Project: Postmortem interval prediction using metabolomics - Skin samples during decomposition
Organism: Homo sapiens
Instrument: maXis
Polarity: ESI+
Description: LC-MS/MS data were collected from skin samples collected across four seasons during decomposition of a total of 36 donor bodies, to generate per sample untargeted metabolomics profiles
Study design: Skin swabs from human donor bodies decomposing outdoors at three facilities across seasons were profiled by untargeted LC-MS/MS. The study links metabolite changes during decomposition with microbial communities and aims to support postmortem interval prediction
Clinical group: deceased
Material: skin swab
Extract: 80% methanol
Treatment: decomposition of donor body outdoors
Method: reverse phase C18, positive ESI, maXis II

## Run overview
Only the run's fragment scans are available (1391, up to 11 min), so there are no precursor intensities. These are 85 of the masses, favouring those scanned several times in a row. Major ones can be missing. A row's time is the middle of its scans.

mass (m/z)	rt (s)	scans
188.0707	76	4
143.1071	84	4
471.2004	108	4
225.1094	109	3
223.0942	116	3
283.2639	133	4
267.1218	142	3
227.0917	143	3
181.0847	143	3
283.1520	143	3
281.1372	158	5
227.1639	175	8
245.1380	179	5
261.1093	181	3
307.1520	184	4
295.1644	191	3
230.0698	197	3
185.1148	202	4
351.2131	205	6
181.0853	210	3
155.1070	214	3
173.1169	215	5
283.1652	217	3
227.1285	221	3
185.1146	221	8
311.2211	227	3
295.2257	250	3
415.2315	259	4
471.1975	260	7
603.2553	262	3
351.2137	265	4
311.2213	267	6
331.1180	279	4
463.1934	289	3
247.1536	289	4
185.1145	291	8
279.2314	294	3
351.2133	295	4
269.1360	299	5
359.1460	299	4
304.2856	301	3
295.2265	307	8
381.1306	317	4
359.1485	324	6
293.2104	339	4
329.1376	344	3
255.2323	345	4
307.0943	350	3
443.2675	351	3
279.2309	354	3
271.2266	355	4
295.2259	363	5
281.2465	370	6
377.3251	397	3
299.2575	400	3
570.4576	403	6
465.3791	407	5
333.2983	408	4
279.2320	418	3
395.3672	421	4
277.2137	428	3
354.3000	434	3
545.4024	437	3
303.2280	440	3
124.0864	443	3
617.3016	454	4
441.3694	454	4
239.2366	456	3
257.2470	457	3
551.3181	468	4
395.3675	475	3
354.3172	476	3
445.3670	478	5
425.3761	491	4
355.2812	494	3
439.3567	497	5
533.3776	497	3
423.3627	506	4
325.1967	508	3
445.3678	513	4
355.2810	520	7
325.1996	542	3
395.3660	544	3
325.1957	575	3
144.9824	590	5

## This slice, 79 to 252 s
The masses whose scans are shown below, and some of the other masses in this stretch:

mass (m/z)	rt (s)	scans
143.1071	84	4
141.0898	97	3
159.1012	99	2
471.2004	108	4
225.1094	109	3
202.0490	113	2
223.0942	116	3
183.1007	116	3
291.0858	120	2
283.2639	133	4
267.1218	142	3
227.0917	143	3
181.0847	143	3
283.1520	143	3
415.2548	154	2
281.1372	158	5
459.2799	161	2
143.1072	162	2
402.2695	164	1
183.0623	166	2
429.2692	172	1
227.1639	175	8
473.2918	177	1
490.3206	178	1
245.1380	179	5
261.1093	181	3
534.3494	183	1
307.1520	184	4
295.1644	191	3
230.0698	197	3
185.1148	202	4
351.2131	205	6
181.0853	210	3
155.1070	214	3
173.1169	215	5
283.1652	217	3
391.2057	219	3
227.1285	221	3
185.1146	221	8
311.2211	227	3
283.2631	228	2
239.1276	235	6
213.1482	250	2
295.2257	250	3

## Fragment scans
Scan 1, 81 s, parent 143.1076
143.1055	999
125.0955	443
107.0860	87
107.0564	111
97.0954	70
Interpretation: Likely formula C8H14O2 ([M+H]+, ion C8H15O2+).
Peaks: 143.1055 C8H15O2+ precursor; 125.0955 C8H13O+ (H2O lost); 107.0860 C8H11+ (2 H2O lost)
Chance of each structure for C8H14O2 [M+H]+: gamma-Octanolactone, CCCCC1CCC(=O)O1: 43%; 1-(2-methyloxolan-2-yl)propan-1-one, CCC(=O)C1(C)CCCO1: 7%; 2-ethyl-2-methyloxan-3-one, CCC1(C)OCCCC1=O: 6%; other: 44%

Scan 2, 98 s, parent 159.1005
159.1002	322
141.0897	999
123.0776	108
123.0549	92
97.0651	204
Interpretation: Likely formula C8H14O3 ([M+H]+, ion C8H15O3+).
Peaks: 159.1002 C8H15O3+ precursor; 141.0897 C8H13O2+ (H2O lost); 97.0651 C6H9O+ (C2H6O2 lost)
Chance of each structure for C8H14O3 [M+H]+: 3,4,6,7,8,8a-hexahydro-2H-pyrano[3,2-b]pyran-4a-ol, OC12CCCOC1CCCO2: 10%; 3-Oxooctanoic acid, CCCCCC(=O)CC(=O)O: 6%; other: 84%

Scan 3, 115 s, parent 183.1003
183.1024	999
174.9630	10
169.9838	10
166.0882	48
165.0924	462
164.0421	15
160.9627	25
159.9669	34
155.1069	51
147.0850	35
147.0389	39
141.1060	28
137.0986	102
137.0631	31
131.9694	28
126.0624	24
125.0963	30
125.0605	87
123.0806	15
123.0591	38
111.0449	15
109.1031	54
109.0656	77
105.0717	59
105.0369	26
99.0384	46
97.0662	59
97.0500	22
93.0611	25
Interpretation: Likely formula C10H14O3 ([M+H]+, ion C10H15O3+).
Peaks: 183.1024 C10H15O3+ precursor; 165.0924 C10H13O2+ (H2O lost); 155.1069 C9H15O2+ (CO lost); 125.0963 C8H13O+ (C2H2O2 lost); 125.0605 C7H9O2+ (C3H6O lost); 109.0656 C7H9O+ (C3H6O2 lost); 105.0717 C8H9+ (C2H6O3 lost); 97.0662 C6H9O+ (C4H6O2 lost)

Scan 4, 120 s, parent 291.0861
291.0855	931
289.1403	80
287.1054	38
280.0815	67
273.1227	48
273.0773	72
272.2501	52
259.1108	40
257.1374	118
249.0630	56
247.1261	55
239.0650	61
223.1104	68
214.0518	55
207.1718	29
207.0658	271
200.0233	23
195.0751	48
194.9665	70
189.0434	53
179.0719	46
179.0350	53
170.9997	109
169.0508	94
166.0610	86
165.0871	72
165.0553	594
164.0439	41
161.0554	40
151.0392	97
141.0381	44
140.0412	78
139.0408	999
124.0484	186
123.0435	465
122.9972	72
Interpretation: Likely formula C15H14O6 ([M+H]+, ion C15H15O6+).
Peaks: 291.0855 C15H15O6+ precursor; 273.0773 C15H13O5+ (H2O lost); 207.0658 C11H11O4+ (C4H4O2 lost); 179.0719 C10H11O3+ (C5H4O3 lost); 179.0350 C9H7O4+ (C6H8O2 lost); 169.0508 C8H9O4+ (C7H6O2 lost); 165.0553 C9H9O3+ (C6H6O3 lost); 151.0392 C8H7O3+ (C7H8O3 lost); 141.0381 C3H9O6+ (C12H6 lost); 139.0408 C7H7O3+ (C8H8O3 lost); 123.0435 C7H7O2+ (C8H8O4 lost)
Chance of each structure for C15H14O6 [M+H]+: epicatechin, Oc1cc(O)c2c(c1)OC(c1ccc(O)c(O)c1)C(O)C2: 28%; O=C1C=CC(C2Oc3cc(O)cc(O)c3CC2O)CC1=O: 7%; other: 65%

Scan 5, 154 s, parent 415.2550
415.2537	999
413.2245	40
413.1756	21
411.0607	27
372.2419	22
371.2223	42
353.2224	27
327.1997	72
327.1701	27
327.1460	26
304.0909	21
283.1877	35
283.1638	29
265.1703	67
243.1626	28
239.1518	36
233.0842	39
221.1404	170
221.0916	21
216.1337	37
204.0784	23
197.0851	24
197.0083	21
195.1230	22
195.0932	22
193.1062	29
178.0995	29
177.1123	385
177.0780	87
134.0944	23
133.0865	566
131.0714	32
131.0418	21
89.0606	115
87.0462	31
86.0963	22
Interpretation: C18H38O10, [M+H]+: Nonaethylene glycol or an isomer (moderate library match). OCCOCCOCCOCCOCCOCCOCCOCCOCCO. Class: Organic oxygen compounds > Organooxygen compounds.
Peaks: 415.2537 C18H39O10+ precursor; 327.1997 C14H31O8+ (C4H8O2 lost); 221.1404 C10H21O5+ (C8H18O5 lost); 195.1230 C8H19O5+; 177.1123 C8H17O4+; 133.0865 C6H13O3+; 131.0714 C6H11O3+; 89.0606 C4H9O2+

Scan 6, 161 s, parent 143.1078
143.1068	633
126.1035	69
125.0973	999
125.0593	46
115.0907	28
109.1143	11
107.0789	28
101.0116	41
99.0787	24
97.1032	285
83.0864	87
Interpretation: Likely formula C8H14O2 ([M+H]+, ion C8H15O2+). Likely class: Lactones.
Peaks: 143.1068 C8H15O2+ precursor; 125.0973 C8H13O+ (H2O lost); 83.0864 C6H11+ (C2H4O2 lost)
Chance of each structure for C8H14O2 [M+H]+: CCCC1CCCC(=O)O1: 29%; gamma-Octanolactone, CCCCC1CCC(=O)O1: 12%; other: 59%

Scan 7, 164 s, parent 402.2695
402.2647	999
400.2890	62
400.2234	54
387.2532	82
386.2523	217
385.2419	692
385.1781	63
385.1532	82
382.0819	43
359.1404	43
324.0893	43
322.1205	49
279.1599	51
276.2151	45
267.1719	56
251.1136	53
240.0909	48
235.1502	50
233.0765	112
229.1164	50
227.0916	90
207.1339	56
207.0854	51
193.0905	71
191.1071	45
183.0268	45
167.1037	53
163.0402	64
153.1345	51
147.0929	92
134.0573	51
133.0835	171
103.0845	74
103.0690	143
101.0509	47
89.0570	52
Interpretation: Losses from the precursor: NH3 to 385.2419. No formula scored well. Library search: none.

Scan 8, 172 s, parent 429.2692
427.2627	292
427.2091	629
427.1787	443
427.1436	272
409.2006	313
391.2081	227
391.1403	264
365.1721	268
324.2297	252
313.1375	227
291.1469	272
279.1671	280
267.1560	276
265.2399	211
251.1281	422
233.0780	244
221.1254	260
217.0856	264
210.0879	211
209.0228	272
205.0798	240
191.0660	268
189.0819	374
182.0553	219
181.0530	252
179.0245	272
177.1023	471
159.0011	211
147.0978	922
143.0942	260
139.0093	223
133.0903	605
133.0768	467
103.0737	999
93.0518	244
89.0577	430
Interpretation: Ion formula probably C19H41O10+. This spectrum alone may not be enough to confirm it. Some main peaks are unassigned, so the spectrum may be mixed.

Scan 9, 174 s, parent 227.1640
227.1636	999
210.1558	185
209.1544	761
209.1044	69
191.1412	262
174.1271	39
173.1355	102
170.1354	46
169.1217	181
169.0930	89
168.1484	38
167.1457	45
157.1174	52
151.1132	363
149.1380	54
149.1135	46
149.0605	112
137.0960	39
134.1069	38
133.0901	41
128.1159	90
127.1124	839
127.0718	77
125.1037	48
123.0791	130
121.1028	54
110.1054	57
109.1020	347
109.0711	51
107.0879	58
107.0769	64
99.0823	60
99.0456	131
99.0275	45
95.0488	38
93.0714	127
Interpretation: Ion formula probably C13H23O3+.
Peaks: 227.1636 C13H23O3+ precursor; 209.1544 C13H21O2+ (H2O lost); 191.1412 C13H19O+ (2 H2O lost); 169.1217 C10H17O2+ (C3H6O lost); 151.1132 C10H15O+ (C3H8O2 lost); 137.0960 C9H13O+ (C4H10O2 lost); 127.1124 C8H15O+ (C5H8O2 lost); 123.0791 C8H11O+ (C5H12O2 lost); 121.1028 C9H13+ (C4H10O3 lost); 109.1020 C8H13+ (C5H10O3 lost); 99.0823 C6H11O+ (C7H12O2 lost); 99.0456 C5H7O2+ (C8H16O lost); 95.0488 C6H7O+ (C7H16O2 lost); 93.0714 C7H9+ (C6H14O3 lost)

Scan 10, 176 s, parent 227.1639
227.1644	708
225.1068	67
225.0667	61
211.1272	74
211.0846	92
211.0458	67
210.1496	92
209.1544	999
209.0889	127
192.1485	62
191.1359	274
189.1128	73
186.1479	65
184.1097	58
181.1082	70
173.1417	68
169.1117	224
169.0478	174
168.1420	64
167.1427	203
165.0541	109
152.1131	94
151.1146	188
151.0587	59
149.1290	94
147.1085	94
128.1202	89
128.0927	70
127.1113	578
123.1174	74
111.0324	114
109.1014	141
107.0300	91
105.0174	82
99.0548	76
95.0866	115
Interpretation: Ion formula C13H23O3+; adduct and structure open.
Peaks: 227.1644 C13H23O3+ precursor; 209.1544 C13H21O2+ (H2O lost); 167.1427 C11H19O+ (C2H4O2 lost); 127.1113 C8H15O+ (C5H8O2 lost); 123.1174 C9H15+ (C4H8O3 lost); 109.1014 C8H13+ (C5H10O3 lost); 95.0866 C7H11+ (C6H12O3 lost)

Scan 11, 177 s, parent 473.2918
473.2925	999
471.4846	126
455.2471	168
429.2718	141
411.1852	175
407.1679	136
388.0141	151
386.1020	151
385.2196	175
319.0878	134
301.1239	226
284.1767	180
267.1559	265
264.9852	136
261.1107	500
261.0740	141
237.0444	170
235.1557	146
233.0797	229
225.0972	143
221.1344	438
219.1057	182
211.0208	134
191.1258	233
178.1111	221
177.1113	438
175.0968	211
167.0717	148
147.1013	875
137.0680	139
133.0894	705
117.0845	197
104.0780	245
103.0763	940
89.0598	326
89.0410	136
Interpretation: Tentatively COCCOCCOCCOCCOCCOCCOCCOCCOCCOCCO (C21H44O11, [M+H]+).

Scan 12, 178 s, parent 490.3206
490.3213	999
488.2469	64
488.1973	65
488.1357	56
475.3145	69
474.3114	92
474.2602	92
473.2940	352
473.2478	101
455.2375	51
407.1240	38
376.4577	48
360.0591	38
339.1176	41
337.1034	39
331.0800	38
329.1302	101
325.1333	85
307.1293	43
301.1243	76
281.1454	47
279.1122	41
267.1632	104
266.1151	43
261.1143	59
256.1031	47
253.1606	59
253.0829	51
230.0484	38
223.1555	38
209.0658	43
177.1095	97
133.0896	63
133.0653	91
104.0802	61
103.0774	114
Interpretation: Appears at about the same time as scan 11, and the two masses fit one molecule, C21H44O11, as [M+H]+ there and [M+NH4]+ here. Without that clue: Losses from the precursor: NH3 to 473.2940. By mass alone: 104.0802 C3H10N3O+. No formula scored well. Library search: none.

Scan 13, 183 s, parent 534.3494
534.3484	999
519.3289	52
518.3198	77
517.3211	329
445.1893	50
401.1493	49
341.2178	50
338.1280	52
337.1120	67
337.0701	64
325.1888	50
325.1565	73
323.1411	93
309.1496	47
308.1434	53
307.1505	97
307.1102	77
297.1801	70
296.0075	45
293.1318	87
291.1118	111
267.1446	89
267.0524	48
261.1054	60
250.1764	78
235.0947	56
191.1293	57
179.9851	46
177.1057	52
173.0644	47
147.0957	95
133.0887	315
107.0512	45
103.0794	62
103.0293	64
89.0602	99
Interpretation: Losses from the precursor: NH3 to 517.3211. By mass alone: 89.0602 C4H9O2+. Often a marker: 89.0602 (polyethylene glycol unit); isomers are possible. No formula scored well. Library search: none.

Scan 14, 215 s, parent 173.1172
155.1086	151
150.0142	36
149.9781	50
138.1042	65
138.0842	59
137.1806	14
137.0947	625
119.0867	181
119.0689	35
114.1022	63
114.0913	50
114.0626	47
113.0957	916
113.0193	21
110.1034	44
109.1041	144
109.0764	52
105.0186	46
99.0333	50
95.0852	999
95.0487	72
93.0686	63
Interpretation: Likely formula C9H16O3 ([M+H]+, ion C9H17O3+).
Peaks: 155.1086 C9H15O2+ (H2O lost); 137.0947 C9H13O+ (2 H2O lost); 119.0867 C9H11+ (3 H2O lost); 113.0957 C7H13O+ (C2H4O2 lost); 95.0852 C7H11+ (C2H6O3 lost); 95.0487 C6H7O+; 93.0686 C7H9+

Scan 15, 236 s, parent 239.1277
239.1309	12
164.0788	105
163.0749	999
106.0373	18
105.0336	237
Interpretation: Likely formula C13H18O4 ([M+H]+, ion C13H19O4+). Likely class: Benzene and substituted derivatives.
Peaks: 163.0749 C10H11O2+ (C3H8O2 lost); 105.0336 C7H5O+ (C6H14O3 lost)

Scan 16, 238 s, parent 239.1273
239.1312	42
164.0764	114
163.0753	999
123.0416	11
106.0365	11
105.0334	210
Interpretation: Likely formula C13H18O4 ([M+H]+, ion C13H19O4+). Likely class: Benzene and substituted derivatives.
Peaks: 163.0753 C10H11O2+ (C3H8O2 lost); 105.0334 C7H5O+ (C6H14O3 lost)

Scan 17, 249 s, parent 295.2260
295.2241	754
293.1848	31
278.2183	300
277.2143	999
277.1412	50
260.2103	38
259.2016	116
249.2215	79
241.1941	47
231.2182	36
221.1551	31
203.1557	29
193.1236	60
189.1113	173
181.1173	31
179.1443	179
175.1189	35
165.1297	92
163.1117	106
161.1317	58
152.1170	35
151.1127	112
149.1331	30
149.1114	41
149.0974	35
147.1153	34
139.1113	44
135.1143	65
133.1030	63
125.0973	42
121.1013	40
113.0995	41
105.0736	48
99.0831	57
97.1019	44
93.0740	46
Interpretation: Likely formula C18H30O3 ([M+H]+, ion C18H31O3+). Likely class: Fatty Acyls.
Peaks: 295.2241 C18H31O3+ precursor; 277.2143 C18H29O2+ (H2O lost); 249.2215 C17H29O+ (CH2O2 lost); 241.1941 C18H25+ (3 H2O lost); 193.1236 C12H17O2+ (C6H14O lost); 179.1443 C12H19O+ (C6H12O2 lost); 163.1117 C11H15O+ (C7H16O2 lost); 161.1317 C12H17+ (C6H14O3 lost); 151.1127 C10H15O+ (C8H16O2 lost); 139.1113 C9H15O+ (C9H16O2 lost); 133.1030 C10H13+ (C8H18O3 lost); 125.0973 C8H13O+ (C10H18O2 lost); 97.1019 C7H13+ (C11H18O3 lost)

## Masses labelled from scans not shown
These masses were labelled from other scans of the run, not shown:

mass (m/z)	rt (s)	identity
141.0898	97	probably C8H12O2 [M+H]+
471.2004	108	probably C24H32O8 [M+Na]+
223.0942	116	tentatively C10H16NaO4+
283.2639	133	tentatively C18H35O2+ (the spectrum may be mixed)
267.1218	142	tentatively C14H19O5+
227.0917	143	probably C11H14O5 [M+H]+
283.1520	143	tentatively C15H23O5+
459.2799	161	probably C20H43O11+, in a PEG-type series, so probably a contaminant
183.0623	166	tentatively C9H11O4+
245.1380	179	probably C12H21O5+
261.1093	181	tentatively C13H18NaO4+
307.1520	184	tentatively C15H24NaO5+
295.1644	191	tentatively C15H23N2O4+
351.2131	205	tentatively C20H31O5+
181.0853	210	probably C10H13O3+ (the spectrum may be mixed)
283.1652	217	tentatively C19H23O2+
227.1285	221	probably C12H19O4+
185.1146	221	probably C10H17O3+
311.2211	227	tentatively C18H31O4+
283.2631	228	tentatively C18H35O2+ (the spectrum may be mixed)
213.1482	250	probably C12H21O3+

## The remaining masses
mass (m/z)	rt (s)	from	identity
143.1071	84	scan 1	probably C8H14O2 [M+H]+
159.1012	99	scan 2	probably C8H14O3 [M+H]+
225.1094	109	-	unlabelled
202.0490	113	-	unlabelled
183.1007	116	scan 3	probably C10H14O3 [M+H]+
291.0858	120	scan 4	probably C15H14O6 [M+H]+
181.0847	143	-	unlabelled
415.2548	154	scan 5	tentatively Nonaethylene glycol or an isomer, C18H38O10 [M+H]+, usually a lab contaminant
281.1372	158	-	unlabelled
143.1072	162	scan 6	probably C8H14O2 [M+H]+
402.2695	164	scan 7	unlabelled
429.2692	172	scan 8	tentatively C19H41O10+ (the spectrum may be mixed)
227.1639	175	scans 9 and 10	tentatively C13H23O3+
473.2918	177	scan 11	tentatively COCCOCCOCCOCCOCCOCCOCCOCCOCCOCCO, C21H44O11 [M+H]+, usually a lab contaminant
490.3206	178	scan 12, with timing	probably [M+NH4]+ of the molecule that gives 473.2918 (tentatively COCCOCCOCCOCCOCCOCCOCCOCCOCCOCCO), usually a lab contaminant
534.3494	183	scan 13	unlabelled
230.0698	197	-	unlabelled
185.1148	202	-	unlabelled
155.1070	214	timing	probably [M+H-H2O]+ of the molecule that gives 173.1169 (C9H16O3)
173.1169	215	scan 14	probably C9H16O3 [M+H]+
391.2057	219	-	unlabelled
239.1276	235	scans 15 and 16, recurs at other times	probably C13H18O4 [M+H]+ (perhaps background, or a peak's tail)
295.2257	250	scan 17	probably C18H30O3 [M+H]+

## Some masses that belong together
- At 177 s, 2 masses probably come from one molecule, tentatively COCCOCCOCCOCCOCCOCCOCCOCCOCCOCCO (C21H44O11), usually a lab contaminant: 473.2918 [M+H]+ and 490.3206 [M+NH4]+.
- At 215 s, 2 masses probably come from one molecule, C9H16O3: 173.1169 [M+H]+ and 155.1070 [M+H-H2O]+.